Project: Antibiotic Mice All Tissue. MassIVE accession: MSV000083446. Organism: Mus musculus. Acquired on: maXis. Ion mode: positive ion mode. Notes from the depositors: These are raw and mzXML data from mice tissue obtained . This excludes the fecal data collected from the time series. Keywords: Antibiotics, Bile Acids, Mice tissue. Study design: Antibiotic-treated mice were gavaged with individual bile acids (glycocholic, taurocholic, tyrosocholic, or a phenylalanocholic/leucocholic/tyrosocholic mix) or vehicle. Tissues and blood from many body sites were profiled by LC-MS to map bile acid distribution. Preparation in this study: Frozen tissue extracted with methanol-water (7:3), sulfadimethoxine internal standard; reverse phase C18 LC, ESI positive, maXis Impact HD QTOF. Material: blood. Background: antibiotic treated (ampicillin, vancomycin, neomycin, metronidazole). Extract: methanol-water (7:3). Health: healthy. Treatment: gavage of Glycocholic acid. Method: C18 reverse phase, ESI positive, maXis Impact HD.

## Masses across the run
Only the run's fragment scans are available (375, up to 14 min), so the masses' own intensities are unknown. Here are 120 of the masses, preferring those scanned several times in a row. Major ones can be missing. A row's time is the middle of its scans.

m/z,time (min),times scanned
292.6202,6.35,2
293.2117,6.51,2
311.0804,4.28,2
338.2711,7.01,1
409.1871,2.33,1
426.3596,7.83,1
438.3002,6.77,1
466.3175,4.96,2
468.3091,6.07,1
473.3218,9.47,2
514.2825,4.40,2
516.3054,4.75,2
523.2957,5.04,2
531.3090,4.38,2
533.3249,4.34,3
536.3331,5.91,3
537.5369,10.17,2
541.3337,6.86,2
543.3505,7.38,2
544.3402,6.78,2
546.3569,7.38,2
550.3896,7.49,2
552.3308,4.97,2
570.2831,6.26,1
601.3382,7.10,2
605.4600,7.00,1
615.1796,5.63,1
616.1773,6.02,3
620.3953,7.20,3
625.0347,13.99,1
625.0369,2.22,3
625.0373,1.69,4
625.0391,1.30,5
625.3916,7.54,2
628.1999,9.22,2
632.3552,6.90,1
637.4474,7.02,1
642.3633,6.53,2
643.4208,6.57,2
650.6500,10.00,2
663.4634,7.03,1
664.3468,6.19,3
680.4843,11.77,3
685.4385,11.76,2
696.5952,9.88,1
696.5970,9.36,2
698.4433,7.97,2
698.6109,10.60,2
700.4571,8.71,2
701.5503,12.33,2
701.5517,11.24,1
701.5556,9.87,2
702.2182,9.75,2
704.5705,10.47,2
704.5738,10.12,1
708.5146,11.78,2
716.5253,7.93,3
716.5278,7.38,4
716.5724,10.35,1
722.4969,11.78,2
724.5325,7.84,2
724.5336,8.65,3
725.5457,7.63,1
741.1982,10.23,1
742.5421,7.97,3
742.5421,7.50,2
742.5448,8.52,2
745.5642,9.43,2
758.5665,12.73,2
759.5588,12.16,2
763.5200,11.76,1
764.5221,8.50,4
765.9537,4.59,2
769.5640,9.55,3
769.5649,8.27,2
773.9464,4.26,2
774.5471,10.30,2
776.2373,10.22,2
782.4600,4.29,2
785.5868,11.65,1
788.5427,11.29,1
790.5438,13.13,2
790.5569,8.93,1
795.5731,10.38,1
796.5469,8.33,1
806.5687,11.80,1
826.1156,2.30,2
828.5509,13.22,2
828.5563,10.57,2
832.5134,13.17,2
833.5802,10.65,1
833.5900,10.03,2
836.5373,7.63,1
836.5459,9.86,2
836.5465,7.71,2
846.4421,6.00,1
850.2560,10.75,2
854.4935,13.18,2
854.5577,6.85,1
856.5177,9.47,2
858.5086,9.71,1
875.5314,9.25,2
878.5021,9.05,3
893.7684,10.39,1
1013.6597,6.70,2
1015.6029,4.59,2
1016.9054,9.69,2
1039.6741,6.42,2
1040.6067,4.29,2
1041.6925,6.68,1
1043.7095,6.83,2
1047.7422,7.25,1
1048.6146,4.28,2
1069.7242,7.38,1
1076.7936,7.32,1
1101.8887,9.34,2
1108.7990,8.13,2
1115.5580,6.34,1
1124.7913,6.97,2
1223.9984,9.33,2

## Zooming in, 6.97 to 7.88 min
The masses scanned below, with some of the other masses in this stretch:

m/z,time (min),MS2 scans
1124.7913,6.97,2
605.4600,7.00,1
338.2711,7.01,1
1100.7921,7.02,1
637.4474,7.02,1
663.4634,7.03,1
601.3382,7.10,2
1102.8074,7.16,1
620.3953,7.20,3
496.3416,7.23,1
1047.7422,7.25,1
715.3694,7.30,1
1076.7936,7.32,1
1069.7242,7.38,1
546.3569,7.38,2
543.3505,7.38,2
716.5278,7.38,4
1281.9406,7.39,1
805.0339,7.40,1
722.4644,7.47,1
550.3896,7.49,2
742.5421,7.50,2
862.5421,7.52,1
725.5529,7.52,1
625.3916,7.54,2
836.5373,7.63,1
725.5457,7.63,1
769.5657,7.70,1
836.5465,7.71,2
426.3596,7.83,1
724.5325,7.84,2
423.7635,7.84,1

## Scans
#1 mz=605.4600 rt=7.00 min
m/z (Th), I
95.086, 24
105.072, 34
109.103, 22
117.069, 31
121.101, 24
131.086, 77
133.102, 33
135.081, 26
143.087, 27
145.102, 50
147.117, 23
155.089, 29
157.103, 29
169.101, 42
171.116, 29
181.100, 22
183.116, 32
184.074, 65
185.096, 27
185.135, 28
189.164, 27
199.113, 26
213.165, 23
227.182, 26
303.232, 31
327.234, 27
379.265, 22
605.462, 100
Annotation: Fragments with one fitting formula: 171.116 C13H15+, 147.117 C11H15+, 145.102 C11H13+, 135.081 C9H11O+, 133.102 C10H13+, 131.086 C10H11+, 121.101 C9H13+, 117.069 C9H9+, 95.086 C7H11+.

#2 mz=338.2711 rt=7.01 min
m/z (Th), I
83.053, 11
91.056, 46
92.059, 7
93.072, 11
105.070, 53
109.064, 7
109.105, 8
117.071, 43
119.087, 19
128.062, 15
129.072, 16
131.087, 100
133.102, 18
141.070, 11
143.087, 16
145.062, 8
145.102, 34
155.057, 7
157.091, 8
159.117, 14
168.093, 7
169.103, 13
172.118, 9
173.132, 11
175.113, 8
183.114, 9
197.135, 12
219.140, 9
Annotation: Fragments with one fitting formula: 133.102 C10H13+, 105.070 C8H9+.

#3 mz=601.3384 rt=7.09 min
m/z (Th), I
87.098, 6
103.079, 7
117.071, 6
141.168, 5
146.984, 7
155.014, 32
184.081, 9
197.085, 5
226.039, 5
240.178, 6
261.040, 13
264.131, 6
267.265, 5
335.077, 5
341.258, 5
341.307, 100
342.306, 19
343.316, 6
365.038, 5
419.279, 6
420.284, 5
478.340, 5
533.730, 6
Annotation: Probably LPI 18:0, C27H53O12P, as [M+H]+. (p = 0.76).
Peak assignments: 146.984: C4H4O4P+ | 261.040: C13H9O6+ | 341.307: C21H41O3+ | 419.279: C25H39O5+

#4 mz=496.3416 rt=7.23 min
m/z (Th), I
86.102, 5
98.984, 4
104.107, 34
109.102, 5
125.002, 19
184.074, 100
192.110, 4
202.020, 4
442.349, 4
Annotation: Fragments are those of a lysophosphatidylcholine. Mass fits LPC 16:0, C24H50NO7P, as [M+H]+.
Peak assignments: 98.984: H4O4P+ | 104.107: C5H14NO+ | 109.102: C8H13+

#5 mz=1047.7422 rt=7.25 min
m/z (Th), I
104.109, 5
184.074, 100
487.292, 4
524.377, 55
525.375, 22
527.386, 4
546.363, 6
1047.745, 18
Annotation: Ion formula probably C52H109N2O14P2+. (p = 0.80) Likely class: Glycerophospholipids.

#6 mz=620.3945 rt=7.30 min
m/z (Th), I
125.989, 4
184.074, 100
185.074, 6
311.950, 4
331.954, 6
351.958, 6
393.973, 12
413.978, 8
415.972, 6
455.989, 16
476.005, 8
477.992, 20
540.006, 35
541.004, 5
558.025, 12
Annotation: Ion formula probably C31H59NO9P+.

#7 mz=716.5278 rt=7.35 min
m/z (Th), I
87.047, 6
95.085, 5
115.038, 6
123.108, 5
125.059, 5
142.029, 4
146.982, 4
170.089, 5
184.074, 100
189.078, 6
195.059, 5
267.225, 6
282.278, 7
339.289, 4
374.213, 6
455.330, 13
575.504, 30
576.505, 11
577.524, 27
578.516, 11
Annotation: Composition C39H75NO8P+; not identified further. (p = 1.00). Likely class: Glycerophospholipids.
Peak assignments: 95.085: C7H11+ | 115.038: C5H7O3+ | 125.059: C7H9O2+ | 282.278: C18H36NO+ | 339.289: C21H39O3+ | 455.330: C26H48O4P+ | 575.504: C37H67O4+ | 578.516: C36H68NO4+

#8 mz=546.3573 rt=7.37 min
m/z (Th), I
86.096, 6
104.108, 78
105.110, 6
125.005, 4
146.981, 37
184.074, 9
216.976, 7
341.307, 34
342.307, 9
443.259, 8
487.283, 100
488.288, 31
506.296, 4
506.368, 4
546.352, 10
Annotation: Composition C26H54NNaO7P+; not identified further. (p = 1.00). Likely class: Glycerophospholipids.
Peak assignments: 86.096: C5H12N+ | 104.108: C5H14NO+ | 146.981: C2H5NaO4P+ | 487.283: C23H45NaO7P+ (C3H9N lost) | 546.352: C26H54NNaO7P+ (precursor)

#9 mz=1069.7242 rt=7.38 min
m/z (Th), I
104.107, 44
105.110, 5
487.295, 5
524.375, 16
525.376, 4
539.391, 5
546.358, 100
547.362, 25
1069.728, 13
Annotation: Composition C52H108N2NaO14P2+; not identified further. Some main peaks are unassigned, so the spectrum may be mixed.

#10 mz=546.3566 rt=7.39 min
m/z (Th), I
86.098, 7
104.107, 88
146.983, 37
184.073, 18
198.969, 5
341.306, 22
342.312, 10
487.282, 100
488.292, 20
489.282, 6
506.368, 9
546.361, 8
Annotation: Tentative: LPC 18:0 (C26H54NO7P, [M+Na]+). Compound class: lysophosphatidylcholine.
Peak assignments: 104.107: C5H14NO+ | 146.983: C2H5NaO4P+ | 341.306: C21H41O3+ | 487.282: C23H45NaO7P+ (C3H9N lost)

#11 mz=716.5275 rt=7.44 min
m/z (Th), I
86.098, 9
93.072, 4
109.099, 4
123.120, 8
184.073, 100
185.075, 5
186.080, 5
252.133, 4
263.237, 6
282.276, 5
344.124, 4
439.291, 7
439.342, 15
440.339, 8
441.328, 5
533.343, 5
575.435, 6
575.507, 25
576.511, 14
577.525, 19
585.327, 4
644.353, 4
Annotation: Ion formula probably C39H75NO8P+. A better scan would help confirm this. (p = 0.81).
Peak assignments: 263.237: C18H31O+ | 344.124: C15H23NO6P+ | 439.342: C26H47O5+ | 440.339: C25H46NO5+ | 575.507: C37H67O4+ | 576.511: C33H71NO4P+

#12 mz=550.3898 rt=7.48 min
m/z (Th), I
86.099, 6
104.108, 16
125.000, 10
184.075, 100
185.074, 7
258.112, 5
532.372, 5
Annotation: [M+H]+ of LPC 20:1, C28H56NO7P. (p = 1.00).
Peak assignments: 125.000: C2H6O4P+ | 532.372: C28H55NO6P+ (H2O lost)

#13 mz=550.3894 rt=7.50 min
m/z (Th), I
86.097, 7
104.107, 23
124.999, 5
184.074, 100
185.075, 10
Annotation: [M+H]+ of LPC 20:1, C28H56NO7P. (p = 1.00).
Peak assignments: 86.097: C5H12N+ | 104.107: C5H14NO+ | 124.999: C2H6O4P+

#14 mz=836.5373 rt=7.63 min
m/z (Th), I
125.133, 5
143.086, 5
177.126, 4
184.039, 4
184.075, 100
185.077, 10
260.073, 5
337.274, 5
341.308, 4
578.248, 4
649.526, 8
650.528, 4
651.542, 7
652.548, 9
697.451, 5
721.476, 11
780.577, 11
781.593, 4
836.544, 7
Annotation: Ion formula probably C46H79NO10P+. A better scan would help confirm this. (p = 0.68).
Peak assignments: 125.133: C9H17+ | 143.086: C11H11+ | 177.126: C12H17O+ | 184.039: C11H6NO2+ | 337.274: C21H37O3+ | 650.528: C39H73NO4P+ | 652.548: C39H74NO6+ | 836.544: C46H79NO10P+ (precursor)

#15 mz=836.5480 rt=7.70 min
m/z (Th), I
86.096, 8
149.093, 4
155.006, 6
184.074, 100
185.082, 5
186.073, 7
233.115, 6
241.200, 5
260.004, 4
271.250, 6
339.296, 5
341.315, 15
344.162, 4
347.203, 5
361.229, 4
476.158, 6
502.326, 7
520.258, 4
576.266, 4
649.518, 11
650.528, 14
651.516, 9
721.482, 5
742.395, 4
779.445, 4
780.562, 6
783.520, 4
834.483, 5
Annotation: Ion formula probably C46H79NO10P+. A better scan would help confirm this. (p = 0.74).
Peak assignments: 86.096: C5H12N+ | 347.203: C24H27O2+ | 502.326: C26H49NO6P+ | 650.528: C39H73NO4P+ | 651.516: C39H71O7+ | 721.482: C41H70O8P+ | 783.520: C43H76O10P+ (C3H3N lost)

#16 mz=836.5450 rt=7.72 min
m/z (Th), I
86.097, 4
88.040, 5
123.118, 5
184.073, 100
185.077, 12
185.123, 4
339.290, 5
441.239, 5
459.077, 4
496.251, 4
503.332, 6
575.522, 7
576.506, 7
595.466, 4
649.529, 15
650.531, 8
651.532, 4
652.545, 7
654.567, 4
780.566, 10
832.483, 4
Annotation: Ion formula probably C46H79NO10P+. (p = 0.76).
Peak assignments: 86.097: C5H12N+ | 88.040: C3H6NO2+ | 123.118: C9H15+ | 339.290: C21H39O3+ | 503.332: C23H52O9P+ | 576.506: C33H71NO4P+

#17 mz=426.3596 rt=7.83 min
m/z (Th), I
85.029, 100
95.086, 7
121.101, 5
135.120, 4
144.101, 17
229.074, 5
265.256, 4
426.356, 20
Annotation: Composition C25H48NO4+; not identified further. A better scan would help confirm this. (p = 0.96).
Peak assignments: 85.029: C4H5O2+ | 95.086: C7H11+ | 121.101: C9H13+ | 144.101: C7H14NO2+ | 426.356: C25H48NO4+ (precursor)

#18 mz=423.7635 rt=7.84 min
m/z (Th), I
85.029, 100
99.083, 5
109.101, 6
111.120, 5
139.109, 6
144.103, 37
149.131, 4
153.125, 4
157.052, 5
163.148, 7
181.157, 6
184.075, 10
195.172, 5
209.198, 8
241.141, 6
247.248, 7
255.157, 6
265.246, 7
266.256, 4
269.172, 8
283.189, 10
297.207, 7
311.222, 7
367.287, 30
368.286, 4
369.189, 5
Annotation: Fragments with one fitting formula: 163.148 C12H19+, 109.101 C8H13+, 85.029 C4H5O2+.

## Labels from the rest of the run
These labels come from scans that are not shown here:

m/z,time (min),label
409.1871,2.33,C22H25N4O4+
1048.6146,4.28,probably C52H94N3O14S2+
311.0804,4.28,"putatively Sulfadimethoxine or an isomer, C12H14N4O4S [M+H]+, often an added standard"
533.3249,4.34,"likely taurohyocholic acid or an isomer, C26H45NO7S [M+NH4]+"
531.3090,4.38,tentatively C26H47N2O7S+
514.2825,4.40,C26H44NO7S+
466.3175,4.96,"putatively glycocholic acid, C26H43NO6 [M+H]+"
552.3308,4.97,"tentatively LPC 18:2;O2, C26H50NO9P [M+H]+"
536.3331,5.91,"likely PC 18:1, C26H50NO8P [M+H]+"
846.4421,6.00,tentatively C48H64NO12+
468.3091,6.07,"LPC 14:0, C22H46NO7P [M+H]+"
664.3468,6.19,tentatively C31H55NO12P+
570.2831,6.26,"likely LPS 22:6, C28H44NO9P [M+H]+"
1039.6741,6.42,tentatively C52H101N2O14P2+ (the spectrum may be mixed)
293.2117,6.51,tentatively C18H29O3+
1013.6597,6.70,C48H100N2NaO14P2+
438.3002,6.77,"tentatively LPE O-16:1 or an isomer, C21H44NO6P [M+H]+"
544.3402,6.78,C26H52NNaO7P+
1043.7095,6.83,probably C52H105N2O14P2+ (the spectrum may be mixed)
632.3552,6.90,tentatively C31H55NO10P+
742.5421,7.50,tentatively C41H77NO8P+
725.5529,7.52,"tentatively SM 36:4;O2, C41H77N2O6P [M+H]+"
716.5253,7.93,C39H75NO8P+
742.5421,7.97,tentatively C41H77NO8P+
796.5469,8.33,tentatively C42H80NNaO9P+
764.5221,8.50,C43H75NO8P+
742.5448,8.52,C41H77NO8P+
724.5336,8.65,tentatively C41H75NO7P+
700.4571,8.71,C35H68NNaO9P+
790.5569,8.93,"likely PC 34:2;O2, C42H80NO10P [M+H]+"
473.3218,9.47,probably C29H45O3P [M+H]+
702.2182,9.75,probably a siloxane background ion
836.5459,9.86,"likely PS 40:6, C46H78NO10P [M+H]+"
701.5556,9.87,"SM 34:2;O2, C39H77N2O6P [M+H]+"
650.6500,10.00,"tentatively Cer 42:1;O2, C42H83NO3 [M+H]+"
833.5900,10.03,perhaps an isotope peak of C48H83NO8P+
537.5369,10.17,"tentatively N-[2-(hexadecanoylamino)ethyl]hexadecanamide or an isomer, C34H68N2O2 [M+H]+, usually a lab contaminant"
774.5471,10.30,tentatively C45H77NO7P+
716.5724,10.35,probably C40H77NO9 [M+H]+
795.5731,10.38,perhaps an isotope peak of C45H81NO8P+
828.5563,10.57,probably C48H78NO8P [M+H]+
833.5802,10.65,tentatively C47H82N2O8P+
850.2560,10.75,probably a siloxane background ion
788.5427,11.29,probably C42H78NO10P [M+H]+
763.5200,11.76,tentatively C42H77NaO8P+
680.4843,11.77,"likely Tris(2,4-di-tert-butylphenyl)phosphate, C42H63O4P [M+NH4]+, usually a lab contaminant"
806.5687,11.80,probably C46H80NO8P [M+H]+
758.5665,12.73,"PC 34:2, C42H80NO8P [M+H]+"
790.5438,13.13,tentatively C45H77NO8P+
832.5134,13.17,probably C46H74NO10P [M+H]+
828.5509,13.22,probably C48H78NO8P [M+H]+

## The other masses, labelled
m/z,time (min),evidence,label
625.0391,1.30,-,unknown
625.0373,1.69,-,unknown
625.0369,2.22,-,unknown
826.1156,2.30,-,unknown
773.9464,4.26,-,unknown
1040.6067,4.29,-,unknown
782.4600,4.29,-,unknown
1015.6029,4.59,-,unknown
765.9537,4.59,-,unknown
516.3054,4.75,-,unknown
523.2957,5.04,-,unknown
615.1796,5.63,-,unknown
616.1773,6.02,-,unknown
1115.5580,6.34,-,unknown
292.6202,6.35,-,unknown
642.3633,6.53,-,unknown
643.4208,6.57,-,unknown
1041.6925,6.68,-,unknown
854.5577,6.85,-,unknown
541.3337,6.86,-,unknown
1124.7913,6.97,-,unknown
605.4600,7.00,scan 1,unknown
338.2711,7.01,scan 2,unknown
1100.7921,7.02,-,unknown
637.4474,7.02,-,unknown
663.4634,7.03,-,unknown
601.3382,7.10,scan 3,"likely LPI 18:0, C27H53O12P [M+H]+"
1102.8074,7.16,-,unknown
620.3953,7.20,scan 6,tentatively C31H59NO9P+
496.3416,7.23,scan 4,"LPC 16:0, C24H50NO7P [M+H]+"
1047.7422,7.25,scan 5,tentatively C52H109N2O14P2+
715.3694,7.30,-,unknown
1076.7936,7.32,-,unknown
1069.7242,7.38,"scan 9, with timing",probably [2M+Na]+ of the molecule that gives 546.3569 (tentatively LPC 18:0 or an isomer)
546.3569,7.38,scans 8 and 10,"tentatively LPC 18:0 or an isomer, C26H54NO7P [M+Na]+"
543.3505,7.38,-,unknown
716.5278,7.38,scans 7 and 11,C39H75NO8P+
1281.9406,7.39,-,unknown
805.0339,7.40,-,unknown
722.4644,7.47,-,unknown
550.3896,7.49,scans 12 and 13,"LPC 20:1, C28H56NO7P [M+H]+"
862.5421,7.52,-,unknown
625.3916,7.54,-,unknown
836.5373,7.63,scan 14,tentatively C46H79NO10P+
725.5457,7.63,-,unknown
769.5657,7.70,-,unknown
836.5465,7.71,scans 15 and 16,tentatively C46H79NO10P+
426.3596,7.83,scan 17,probably C25H48NO4+
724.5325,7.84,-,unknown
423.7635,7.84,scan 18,unknown
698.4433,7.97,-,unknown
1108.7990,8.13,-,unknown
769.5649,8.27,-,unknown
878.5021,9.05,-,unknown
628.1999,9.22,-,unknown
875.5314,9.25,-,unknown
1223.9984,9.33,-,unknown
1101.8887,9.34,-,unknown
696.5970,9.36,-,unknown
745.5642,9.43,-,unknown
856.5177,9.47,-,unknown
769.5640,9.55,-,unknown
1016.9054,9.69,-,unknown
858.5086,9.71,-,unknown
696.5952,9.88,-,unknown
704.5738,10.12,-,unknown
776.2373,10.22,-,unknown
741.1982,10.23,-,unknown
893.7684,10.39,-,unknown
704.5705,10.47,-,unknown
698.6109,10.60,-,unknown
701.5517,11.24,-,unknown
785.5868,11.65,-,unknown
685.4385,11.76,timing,"probably [M+Na]+ of the molecule that gives 680.4843 (likely Tris(2,4-di-tert-butylphenyl)phosphate), usually a lab contaminant"
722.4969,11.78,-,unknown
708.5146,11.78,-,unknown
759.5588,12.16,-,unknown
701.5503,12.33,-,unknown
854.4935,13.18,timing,probably [M+Na]+ of the molecule that gives 832.5134 (C46H74NO10P)
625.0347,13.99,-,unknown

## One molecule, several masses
- At 7.38 min, 2 masses probably come from one molecule, tentatively LPC 18:0 or an isomer (C26H54NO7P): 546.3569 [M+Na]+ and 1069.7242 [2M+Na]+.
- At 11.77 min, 2 masses probably come from one molecule, likely Tris(2,4-di-tert-butylphenyl)phosphate (C42H63O4P), usually a lab contaminant: 680.4843 [M+NH4]+ and 685.4385 [M+Na]+.
- At 13.17 min, 2 masses probably come from one molecule, C46H74NO10P: 832.5134 [M+H]+ and 854.4935 [M+Na]+.